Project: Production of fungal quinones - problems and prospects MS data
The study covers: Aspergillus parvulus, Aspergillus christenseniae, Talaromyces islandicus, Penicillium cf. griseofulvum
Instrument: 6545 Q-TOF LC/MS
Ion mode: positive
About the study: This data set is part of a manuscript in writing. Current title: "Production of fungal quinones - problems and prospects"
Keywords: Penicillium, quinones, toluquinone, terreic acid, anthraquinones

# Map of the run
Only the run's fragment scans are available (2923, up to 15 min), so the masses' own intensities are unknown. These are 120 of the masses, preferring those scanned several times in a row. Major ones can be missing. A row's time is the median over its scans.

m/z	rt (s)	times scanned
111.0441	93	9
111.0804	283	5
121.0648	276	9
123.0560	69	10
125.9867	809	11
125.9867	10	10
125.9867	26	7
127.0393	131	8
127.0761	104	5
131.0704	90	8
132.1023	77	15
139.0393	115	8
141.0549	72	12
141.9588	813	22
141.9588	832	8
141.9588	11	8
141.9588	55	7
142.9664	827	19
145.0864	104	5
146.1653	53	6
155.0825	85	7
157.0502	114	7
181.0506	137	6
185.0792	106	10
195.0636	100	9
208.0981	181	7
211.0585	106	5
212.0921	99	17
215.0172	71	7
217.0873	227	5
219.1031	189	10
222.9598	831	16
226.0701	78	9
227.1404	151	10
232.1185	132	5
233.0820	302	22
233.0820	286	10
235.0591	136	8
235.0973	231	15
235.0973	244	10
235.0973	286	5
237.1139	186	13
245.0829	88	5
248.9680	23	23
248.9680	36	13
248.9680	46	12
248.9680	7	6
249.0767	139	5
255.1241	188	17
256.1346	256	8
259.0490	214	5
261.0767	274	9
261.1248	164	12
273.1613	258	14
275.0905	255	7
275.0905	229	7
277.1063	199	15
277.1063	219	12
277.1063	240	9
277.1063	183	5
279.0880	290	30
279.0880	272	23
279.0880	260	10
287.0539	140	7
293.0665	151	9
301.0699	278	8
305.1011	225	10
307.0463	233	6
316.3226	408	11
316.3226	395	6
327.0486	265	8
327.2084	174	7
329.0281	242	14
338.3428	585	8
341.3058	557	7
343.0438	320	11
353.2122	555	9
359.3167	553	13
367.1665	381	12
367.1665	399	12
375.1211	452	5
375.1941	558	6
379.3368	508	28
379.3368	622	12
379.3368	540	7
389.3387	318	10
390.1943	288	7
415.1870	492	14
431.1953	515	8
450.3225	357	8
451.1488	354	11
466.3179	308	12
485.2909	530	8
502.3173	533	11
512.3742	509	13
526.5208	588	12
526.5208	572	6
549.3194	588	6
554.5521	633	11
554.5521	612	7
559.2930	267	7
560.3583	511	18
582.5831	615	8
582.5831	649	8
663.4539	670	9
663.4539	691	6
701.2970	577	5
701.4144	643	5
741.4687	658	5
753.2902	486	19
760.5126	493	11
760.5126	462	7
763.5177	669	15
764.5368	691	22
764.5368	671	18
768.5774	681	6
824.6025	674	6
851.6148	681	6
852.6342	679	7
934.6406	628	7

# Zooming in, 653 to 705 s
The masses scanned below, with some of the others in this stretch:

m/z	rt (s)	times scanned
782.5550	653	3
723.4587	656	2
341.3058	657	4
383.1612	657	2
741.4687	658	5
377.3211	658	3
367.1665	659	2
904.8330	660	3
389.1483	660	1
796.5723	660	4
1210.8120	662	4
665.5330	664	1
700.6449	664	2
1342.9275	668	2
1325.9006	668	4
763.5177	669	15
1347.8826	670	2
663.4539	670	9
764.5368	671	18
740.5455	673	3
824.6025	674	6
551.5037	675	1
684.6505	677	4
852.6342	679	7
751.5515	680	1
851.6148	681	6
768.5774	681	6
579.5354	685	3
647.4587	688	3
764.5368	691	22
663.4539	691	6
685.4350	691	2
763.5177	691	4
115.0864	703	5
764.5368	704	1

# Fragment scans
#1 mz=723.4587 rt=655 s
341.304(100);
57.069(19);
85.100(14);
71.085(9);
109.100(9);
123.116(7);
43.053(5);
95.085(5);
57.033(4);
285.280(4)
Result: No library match. Formula: undetermined. By mass alone: 123.116 C9H15+, 109.100 C8H13+, 85.100 C6H13+, 71.085 C5H11+, 57.069 C4H9+, 43.053 C3H7+.

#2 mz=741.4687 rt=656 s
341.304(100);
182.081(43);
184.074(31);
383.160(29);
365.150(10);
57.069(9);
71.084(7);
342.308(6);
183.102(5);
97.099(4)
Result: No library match. Formula: undetermined. By mass alone: 71.084 C5H11+, 57.069 C4H9+.

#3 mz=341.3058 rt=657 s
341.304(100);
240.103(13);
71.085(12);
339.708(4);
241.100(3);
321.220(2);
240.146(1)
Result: Ion formula C21H41O3+; adduct and structure open. A better scan would help confirm this.

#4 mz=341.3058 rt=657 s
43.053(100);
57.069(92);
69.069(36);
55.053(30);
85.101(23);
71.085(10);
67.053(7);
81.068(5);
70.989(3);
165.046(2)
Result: Ion formula C21H41O3+; adduct and structure open.
Peak assignments:
- 85.101 C6H13+
- 71.085 C5H11+
- 69.069 C5H9+
- 57.069 C4H9+
- 55.053 C4H7+
- 43.053 C3H7+

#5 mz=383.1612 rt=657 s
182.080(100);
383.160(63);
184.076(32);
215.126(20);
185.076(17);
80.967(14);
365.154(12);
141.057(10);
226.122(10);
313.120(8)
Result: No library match. Candidate ion formulas, none certain: C13H27N4O7S+ 0.09.

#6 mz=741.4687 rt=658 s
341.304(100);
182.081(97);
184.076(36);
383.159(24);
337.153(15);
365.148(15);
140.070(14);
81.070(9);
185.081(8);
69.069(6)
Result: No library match. Formula: undetermined. By mass alone: 81.070 C6H9+, 69.069 C5H9+.

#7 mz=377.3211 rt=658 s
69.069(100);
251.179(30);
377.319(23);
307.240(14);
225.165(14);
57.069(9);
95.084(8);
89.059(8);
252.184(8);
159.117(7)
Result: Ion formula C28H41+; adduct and structure open. Class: Steroids and steroid derivatives.
Peak assignments:
- 377.319 C28H41+ precursor
- 307.240 C23H31+ (loss of C5H10)
- 251.179 C19H23+
- 159.117 C12H15+
- 69.069 C5H9+
- 57.069 C4H9+

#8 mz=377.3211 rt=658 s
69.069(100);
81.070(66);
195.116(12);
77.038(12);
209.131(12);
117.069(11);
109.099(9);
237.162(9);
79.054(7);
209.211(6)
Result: Ion formula probably C28H41+.
Peak assignments:
- 237.162 C18H21+
- 209.131 C16H17+
- 195.116 C15H15+
- 117.069 C9H9+
- 81.070 C6H9+
- 79.054 C6H7+
- 77.038 C6H5+
- 69.069 C5H9+

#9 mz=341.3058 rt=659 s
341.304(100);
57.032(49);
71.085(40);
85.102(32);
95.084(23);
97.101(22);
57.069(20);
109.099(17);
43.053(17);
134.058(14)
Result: Ion formula probably C21H41O3+. May be an in-source fragment.
Peak assignments:
- 341.304 C21H41O3+ precursor
- 97.101 C7H13+
- 85.102 C6H13+
- 71.085 C5H11+
- 57.069 C4H9+
- 57.032 C3H5O+
- 43.053 C3H7+

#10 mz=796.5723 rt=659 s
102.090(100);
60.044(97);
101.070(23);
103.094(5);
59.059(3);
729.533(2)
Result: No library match. Formula: undetermined. By mass alone: 101.070 C4H9N2O+, 60.044 C2H6NO+.

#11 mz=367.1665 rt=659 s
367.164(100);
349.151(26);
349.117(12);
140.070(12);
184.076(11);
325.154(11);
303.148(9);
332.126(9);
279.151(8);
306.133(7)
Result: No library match. Formula: undetermined. Mass differences fit H2O + NH3 to 332.126, C2H2O to 325.154, CH2O2 + H2O to 303.148.

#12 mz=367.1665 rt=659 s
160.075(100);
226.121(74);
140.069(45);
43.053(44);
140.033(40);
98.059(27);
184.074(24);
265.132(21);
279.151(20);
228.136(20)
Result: Ion formula probably C21H23N2O4+.
Structure candidates for C21H22N2O4 [M+H]+, most likely first:
- Speradine a, CC(=O)C1=C(O)C2C3C4C(=O)N(C)c5cccc(c54)CC3C(C)(C)N2C1=O, p=0.12
- none of these, p=0.88
Peak assignments:
- 265.132 C17H17N2O+
- 226.121 C15H16NO+
- 160.075 C10H10NO+
- 140.069 C7H10NO2+
- 140.033 C6H6NO3+
- 98.059 C5H8NO+
- 43.053 C3H7+

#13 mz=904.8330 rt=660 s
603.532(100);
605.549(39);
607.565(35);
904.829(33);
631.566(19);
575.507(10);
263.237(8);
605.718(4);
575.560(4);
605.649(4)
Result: Level 3: TG 54:2 | C57H106O6 | [M+NH4]+.
Peak assignments:
- 904.829 C57H110NO6+ precursor
- 631.566 C41H75O4+
- 607.565 C39H75O4+
- 605.549 C39H73O4+
- 603.532 C39H71O4+
- 263.237 C18H31O+

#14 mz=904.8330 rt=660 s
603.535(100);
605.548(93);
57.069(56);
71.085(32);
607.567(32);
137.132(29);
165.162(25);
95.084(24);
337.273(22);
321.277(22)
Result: Level 3: TG 54:2 | C57H106O6 | [M+NH4]+. Only the total of carbons and double bonds is known.
Peak assignments:
- 607.567 C39H75O4+
- 605.548 C39H73O4+
- 603.535 C39H71O4+
- 337.273 C21H37O3+
- 321.277 C21H37O2+
- 137.132 C10H17+
- 71.085 C5H11+
- 57.069 C4H9+

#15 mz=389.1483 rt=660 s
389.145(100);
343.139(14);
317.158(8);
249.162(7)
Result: Ion formula probably C21H22N2NaO4+.
Peak assignments:
- 389.145 C21H22N2NaO4+ precursor
- 343.139 C20H20N2NaO2+ (loss of CH2O2)
- 249.162 C19H21+

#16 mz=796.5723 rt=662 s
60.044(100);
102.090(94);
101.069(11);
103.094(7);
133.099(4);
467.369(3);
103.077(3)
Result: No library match. Formula: undetermined. By mass alone: 101.069 C4H9N2O+, 60.044 C2H6NO+.

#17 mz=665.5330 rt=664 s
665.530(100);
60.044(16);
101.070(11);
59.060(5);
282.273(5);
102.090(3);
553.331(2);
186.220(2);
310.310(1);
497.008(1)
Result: Tentatively the lipid HexCer 29:0;O3 (C35H69NO9, [M+NH4]+).
Peak assignments:
- 665.530 C35H73N2O9+ precursor
- 310.310 C20H40NO+
- 101.070 C4H9N2O+
- 60.044 C2H6NO+
- 59.060 C2H7N2+

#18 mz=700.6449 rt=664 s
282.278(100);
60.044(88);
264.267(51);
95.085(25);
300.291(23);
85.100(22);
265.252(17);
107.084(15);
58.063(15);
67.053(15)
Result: Tentatively the lipid Cer 42:0;O5 (C42H85NO6, [M+H]+).
Peak assignments:
- 282.278 C18H36NO+
- 265.252 C18H33O+
- 264.267 C18H34N+
- 95.085 C7H11+
- 85.100 C6H13+
- 67.053 C5H7+
- 60.044 C2H6NO+

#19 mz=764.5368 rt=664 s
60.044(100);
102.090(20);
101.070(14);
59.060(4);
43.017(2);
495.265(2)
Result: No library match. Formula: undetermined. By mass alone: 101.070 C4H9N2O+, 60.044 C2H6NO+.

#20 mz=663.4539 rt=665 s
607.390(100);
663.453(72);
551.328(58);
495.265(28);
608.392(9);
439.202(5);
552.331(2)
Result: Level 3: C42H63O4P | [M+H]+ | Tris(2,4-di-tert-butylphenyl)phosphate or isomer | O(c1ccc(C(C)(C)C)cc1C(C)(C)C)P(=O)(Oc1ccc(C(C)(C)C)cc1C(C)(C)C)Oc1ccc(C(C)(C)C)cc1C(C)(C)C.
Peak assignments:
- 663.453 C42H64O4P+ precursor
- 607.390 C38H56O4P+ (loss of C4H8)
- 551.328 C34H48O4P+
- 495.265 C30H40O4P+
- 439.202 C26H32O4P+

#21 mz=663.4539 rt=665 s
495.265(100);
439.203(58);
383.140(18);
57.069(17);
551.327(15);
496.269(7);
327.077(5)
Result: Ion formula C42H64O4P+; adduct and structure open. Class: Organic phosphoric acids and derivatives.
Peak assignments:
- 551.327 C34H48O4P+
- 495.265 C30H40O4P+
- 439.203 C26H32O4P+
- 383.140 C22H24O4P+
- 327.077 C18H16O4P+
- 57.069 C4H9+

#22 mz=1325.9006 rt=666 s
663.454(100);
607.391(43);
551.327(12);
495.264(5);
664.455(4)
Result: Elutes with scan 20, and the two masses fit one molecule, C42H63O4P, as [M+H]+ there and [2M+H]+ here. That would make the ion C84H127O8P2+.

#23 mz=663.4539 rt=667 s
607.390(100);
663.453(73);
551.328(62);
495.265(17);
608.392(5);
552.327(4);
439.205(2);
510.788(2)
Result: Formula C42H63O4P, ion [M+H]+. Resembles Tris(2,4-di-tert-butylphenyl)phosphate (CC(C)(C)c1ccc(OP(=O)(Oc2ccc(C(C)(C)C)cc2C(C)(C)C)Oc2ccc(C(C)(C)C)cc2C(C)(C)C)c(C(C)(C)C)c1) but not peak for peak; possibly an isomer.
Peak assignments:
- 663.453 C42H64O4P+ precursor
- 607.390 C38H56O4P+ (loss of C4H8)
- 551.328 C34H48O4P+
- 495.265 C30H40O4P+

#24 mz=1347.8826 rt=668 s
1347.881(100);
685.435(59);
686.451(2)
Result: Elutes with scan 20, and the two masses fit one molecule, C42H63O4P, as [M+H]+ there and [2M+Na]+ here. That would make the ion C84H126NaO8P2+.

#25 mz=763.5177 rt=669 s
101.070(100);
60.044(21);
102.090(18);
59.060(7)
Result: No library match. Formula: undetermined. By mass alone: 101.070 C4H9N2O+, 60.044 C2H6NO+, 59.060 C2H7N2+.

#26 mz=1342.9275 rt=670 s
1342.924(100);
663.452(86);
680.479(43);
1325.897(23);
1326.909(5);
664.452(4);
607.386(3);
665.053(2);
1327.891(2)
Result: Comes out with scan 20, and the two masses fit one molecule, C42H63O4P, as [M+H]+ there and [2M+NH4]+ here. The ion is then C84H130NO8P2+.

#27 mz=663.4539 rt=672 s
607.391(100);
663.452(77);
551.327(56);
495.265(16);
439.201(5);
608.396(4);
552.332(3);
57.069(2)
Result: [M+H]+ of C42H63O4P. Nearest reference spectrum Tris(2,4-di-tert-butylphenyl)phosphate, CC(C)(C)c1ccc(OP(=O)(Oc2ccc(C(C)(C)C)cc2C(C)(C)C)Oc2ccc(C(C)(C)C)cc2C(C)(C)C)c(C(C)(C)C)c1; the fit is partial, so an isomer is as likely. Compound class: Organic phosphoric acids and derivatives.
Peak assignments:
- 663.452 C42H64O4P+ precursor
- 607.391 C38H56O4P+ (loss of C4H8)
- 551.327 C34H48O4P+
- 495.265 C30H40O4P+
- 439.201 C26H32O4P+

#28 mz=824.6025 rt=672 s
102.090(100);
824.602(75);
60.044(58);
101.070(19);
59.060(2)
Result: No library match. Formula: undetermined. By mass alone: 101.070 C4H9N2O+, 60.044 C2H6NO+.

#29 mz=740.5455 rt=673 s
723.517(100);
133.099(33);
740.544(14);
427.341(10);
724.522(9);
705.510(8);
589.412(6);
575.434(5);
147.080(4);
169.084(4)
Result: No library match. Candidate ion formulas, none certain: C42H76N3NaO4P+ 0.14. Mass differences fit NH3 to 723.517.

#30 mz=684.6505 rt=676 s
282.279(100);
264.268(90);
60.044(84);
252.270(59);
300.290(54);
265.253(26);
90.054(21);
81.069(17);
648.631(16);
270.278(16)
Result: Ion formula C42H86NO5+; adduct and structure open. Class: Sphingolipids.
Peak assignments:
- 300.290 C18H38NO2+
- 282.279 C18H36NO+
- 270.278 C17H36NO+
- 265.253 C18H33O+
- 264.268 C18H34N+
- 90.054 C3H8NO2+
- 81.069 C6H9+
- 60.044 C2H6NO+

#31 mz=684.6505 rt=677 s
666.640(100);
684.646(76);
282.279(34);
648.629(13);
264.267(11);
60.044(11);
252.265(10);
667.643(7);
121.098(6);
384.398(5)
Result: Tentatively the lipid Cer 42:0;O4 (C42H85NO5, [M+H]+).
Peak assignments:
- 684.646 C42H86NO5+ precursor
- 666.640 C42H84NO4+ (loss of H2O)
- 648.629 C42H82NO3+ (loss of 2 H2O)
- 282.279 C18H36NO+
- 264.267 C18H34N+
- 60.044 C2H6NO+

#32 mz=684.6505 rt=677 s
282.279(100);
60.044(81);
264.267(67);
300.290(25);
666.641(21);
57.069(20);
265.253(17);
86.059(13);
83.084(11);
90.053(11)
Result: Ion formula C42H86NO5+; adduct and structure open.
Peak assignments:
- 666.641 C42H84NO4+ (loss of H2O)
- 300.290 C18H38NO2+
- 282.279 C18H36NO+
- 265.253 C18H33O+
- 264.267 C18H34N+
- 86.059 C4H8NO+
- 60.044 C2H6NO+
- 57.069 C4H9+

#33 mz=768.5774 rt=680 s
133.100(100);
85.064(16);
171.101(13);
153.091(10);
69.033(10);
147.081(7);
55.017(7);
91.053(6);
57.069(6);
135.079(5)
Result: Ion C47H78NO7+, likely [M+NH4]+ of C47H74O7; structure open.
Structure candidates for C47H74O7 [M+NH4]+, most likely first:
- CCCCCCCCCCCCCCCCCC(=O)OCC(O)C1OC(c2ccc(CCC)cc2)OC2C(CCC)OC(c3ccc(CCC)cc3)OC12 (in silico), p=0.08
- CCCCCCCCCCCCCCCCCC(=O)OC(CO)C1OC(c2ccc(CCC)cc2)OC2C(CCC)OC(c3ccc(CCC)cc3)OC12 (in silico), p=0.05
- none of these, p=0.87
Peak assignments:
- 171.101 C9H15O3+
- 153.091 C9H13O2+
- 147.081 C10H11O+
- 135.079 C9H11O+
- 133.100 C10H13+
- 85.064 C5H9O+
- 69.033 C4H5O+
- 57.069 C4H9+
- 55.017 C3H3O+

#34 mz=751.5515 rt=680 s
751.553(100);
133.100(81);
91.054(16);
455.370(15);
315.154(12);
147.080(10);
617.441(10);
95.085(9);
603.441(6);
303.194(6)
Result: Appears at about the same time as scan 33, and the two masses fit one molecule, C47H74O7, as [M+NH4]+ there and [M+H]+ here. So this ion is probably C47H75O7+.
Peak assignments:
- 751.553 C47H75O7+ precursor
- 617.441 C37H61O7+
- 603.441 C40H59O4+
- 455.370 C27H51O5+
- 303.194 C19H27O3+
- 147.080 C10H11O+
- 133.100 C10H13+
- 95.085 C7H11+
- 91.054 C7H7+

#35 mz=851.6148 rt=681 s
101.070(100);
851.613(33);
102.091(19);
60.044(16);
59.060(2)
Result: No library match. Formula: undetermined. By mass alone: 101.070 C4H9N2O+, 60.044 C2H6NO+.

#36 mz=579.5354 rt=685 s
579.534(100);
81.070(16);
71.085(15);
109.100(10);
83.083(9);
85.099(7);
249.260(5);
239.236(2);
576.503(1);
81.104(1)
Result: Ion formula probably C37H71O4+.
Peak assignments:
- 579.534 C37H71O4+ precursor
- 239.236 C16H31O+
- 109.100 C8H13+
- 81.070 C6H9+
- 71.085 C5H11+

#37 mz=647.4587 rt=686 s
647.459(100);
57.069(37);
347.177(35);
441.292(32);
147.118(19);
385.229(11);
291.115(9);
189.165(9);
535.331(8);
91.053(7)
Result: Ion C42H64O3P+, likely [M+H]+ of C42H63O3P; structure open. Class: Benzene and substituted derivatives.
Peak assignments:
- 647.459 C42H64O3P+ precursor
- 535.331 C34H48O3P+
- 57.069 C4H9+

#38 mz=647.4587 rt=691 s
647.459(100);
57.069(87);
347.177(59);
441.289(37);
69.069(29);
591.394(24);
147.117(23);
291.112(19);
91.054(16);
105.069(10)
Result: Ion C42H64O3P+, likely [M+H]+ of C42H63O3P; structure open.
Peak assignments:
- 647.459 C42H64O3P+ precursor
- 591.394 C38H56O3P+ (loss of C4H8)
- 291.112 C16H20O3P+
- 147.117 C11H15+
- 105.069 C8H9+
- 91.054 C7H7+
- 69.069 C5H9+
- 57.069 C4H9+

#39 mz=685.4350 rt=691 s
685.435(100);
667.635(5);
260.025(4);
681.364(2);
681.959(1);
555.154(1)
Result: Ion formula C42H63NaO4P+; adduct and structure open. Another ion of the same compound would help confirm this.

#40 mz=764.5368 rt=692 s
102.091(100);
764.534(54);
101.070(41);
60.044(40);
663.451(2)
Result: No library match. Formula: undetermined. By mass alone: 101.070 C4H9N2O+, 60.044 C2H6NO+.

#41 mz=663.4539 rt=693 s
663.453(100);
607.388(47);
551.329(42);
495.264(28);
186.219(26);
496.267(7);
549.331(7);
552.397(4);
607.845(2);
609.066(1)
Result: Likely Tris(2,4-di-tert-butylphenyl)phosphate, CC(C)(C)c1ccc(OP(=O)(Oc2ccc(C(C)(C)C)cc2C(C)(C)C)Oc2ccc(C(C)(C)C)cc2C(C)(C)C)c(C(C)(C)C)c1 (C42H63O4P, [M+H]+). Class: Organic phosphoric acids and derivatives.
Structure candidates for C42H63O4P [M+H]+, most likely first:
- Tris(2,4-di-tert-butylphenyl)phosphate, CC(C)(C)c1ccc(OP(=O)(Oc2ccc(C(C)(C)C)cc2C(C)(C)C)Oc2ccc(C(C)(C)C)cc2C(C)(C)C)c(C(C)(C)C)c1, p=0.90
- none of these, p=0.10
Peak assignments:
- 663.453 C42H64O4P+ precursor
- 607.388 C38H56O4P+ (loss of C4H8)
- 551.329 C34H48O4P+
- 495.264 C30H40O4P+

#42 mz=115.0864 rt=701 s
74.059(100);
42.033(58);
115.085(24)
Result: Ion formula probably C5H11N2O+. A better scan would help confirm this.
Peak assignments:
- 115.085 C5H11N2O+ precursor
- 74.059 C3H8NO+ (loss of C2H3N)
- 42.033 C2H4N+ (loss of C3H7NO)

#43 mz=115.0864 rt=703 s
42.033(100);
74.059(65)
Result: Ion formula probably C5H11N2O+. A better scan would help confirm this.
Peak assignments:
- 74.059 C3H8NO+ (loss of C2H3N)
- 42.033 C2H4N+ (loss of C3H7NO)

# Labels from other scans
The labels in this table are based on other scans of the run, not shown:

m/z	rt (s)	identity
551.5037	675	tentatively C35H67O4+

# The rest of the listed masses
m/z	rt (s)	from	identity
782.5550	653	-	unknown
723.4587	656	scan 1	unknown
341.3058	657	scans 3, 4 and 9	probably C21H41O3+
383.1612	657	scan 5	unknown
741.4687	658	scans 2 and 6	unknown
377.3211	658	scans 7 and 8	C28H41+
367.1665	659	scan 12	tentatively C21H23N2O4+
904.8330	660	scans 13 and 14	TG 54:2, C57H106O6 [M+NH4]+
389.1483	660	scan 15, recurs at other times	tentatively C21H22N2NaO4+ (perhaps background, or a peak's tail)
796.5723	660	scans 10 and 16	unknown
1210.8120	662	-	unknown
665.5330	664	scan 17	tentatively HexCer 29:0;O3, C35H69NO9 [M+NH4]+
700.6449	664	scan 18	tentatively Cer 42:0;O5, C42H85NO6 [M+H]+
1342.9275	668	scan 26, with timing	probably [2M+NH4]+ of the molecule that gives 663.4539 (tentatively Tris(2,4-di-tert-butylphenyl)phosphate or an isomer), usually a lab contaminant
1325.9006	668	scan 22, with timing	probably [2M+H]+ of the molecule that gives 663.4539 (tentatively Tris(2,4-di-tert-butylphenyl)phosphate or an isomer), usually a lab contaminant
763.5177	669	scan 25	unknown
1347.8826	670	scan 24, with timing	probably [2M+Na]+ of the molecule that gives 663.4539 (tentatively Tris(2,4-di-tert-butylphenyl)phosphate or an isomer), usually a lab contaminant
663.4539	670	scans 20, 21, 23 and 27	tentatively Tris(2,4-di-tert-butylphenyl)phosphate or an isomer, C42H63O4P [M+H]+, usually a lab contaminant
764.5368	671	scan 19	unknown
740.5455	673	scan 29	unknown
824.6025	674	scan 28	unknown
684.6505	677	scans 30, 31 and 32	tentatively Cer 42:0;O4, C42H85NO5 [M+H]+
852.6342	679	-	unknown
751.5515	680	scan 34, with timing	probably [M+H]+ of the molecule that gives 768.5774 (C47H74O7)
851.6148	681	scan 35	unknown
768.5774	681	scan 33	probably C47H74O7 [M+NH4]+
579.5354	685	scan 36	tentatively C37H71O4+
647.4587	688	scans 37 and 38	probably C42H63O3P [M+H]+
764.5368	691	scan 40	unknown
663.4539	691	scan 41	likely Tris(2,4-di-tert-butylphenyl)phosphate, C42H63O4P [M+H]+, usually a lab contaminant
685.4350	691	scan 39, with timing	probably [M+Na]+ of the molecule that gives 663.4539 (likely Tris(2,4-di-tert-butylphenyl)phosphate), usually a lab contaminant
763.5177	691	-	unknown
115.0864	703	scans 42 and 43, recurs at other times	tentatively C5H11N2O+ (perhaps background, or a peak's tail)
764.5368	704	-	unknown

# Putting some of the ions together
- At 670 s, 4 masses probably come from one molecule, tentatively Tris(2,4-di-tert-butylphenyl)phosphate or an isomer (C42H63O4P), usually a lab contaminant: 663.4539 [M+H]+, 1325.9006 [2M+H]+, 1347.8826 [2M+Na]+ and 1342.9275 [2M+NH4]+.
- At 681 s, 2 masses probably come from one molecule, C47H74O7: 768.5774 [M+NH4]+ and 751.5515 [M+H]+.
- At 691 s, 2 masses probably come from one molecule, likely Tris(2,4-di-tert-butylphenyl)phosphate (C42H63O4P), usually a lab contaminant: 663.4539 [M+H]+ and 685.4350 [M+Na]+.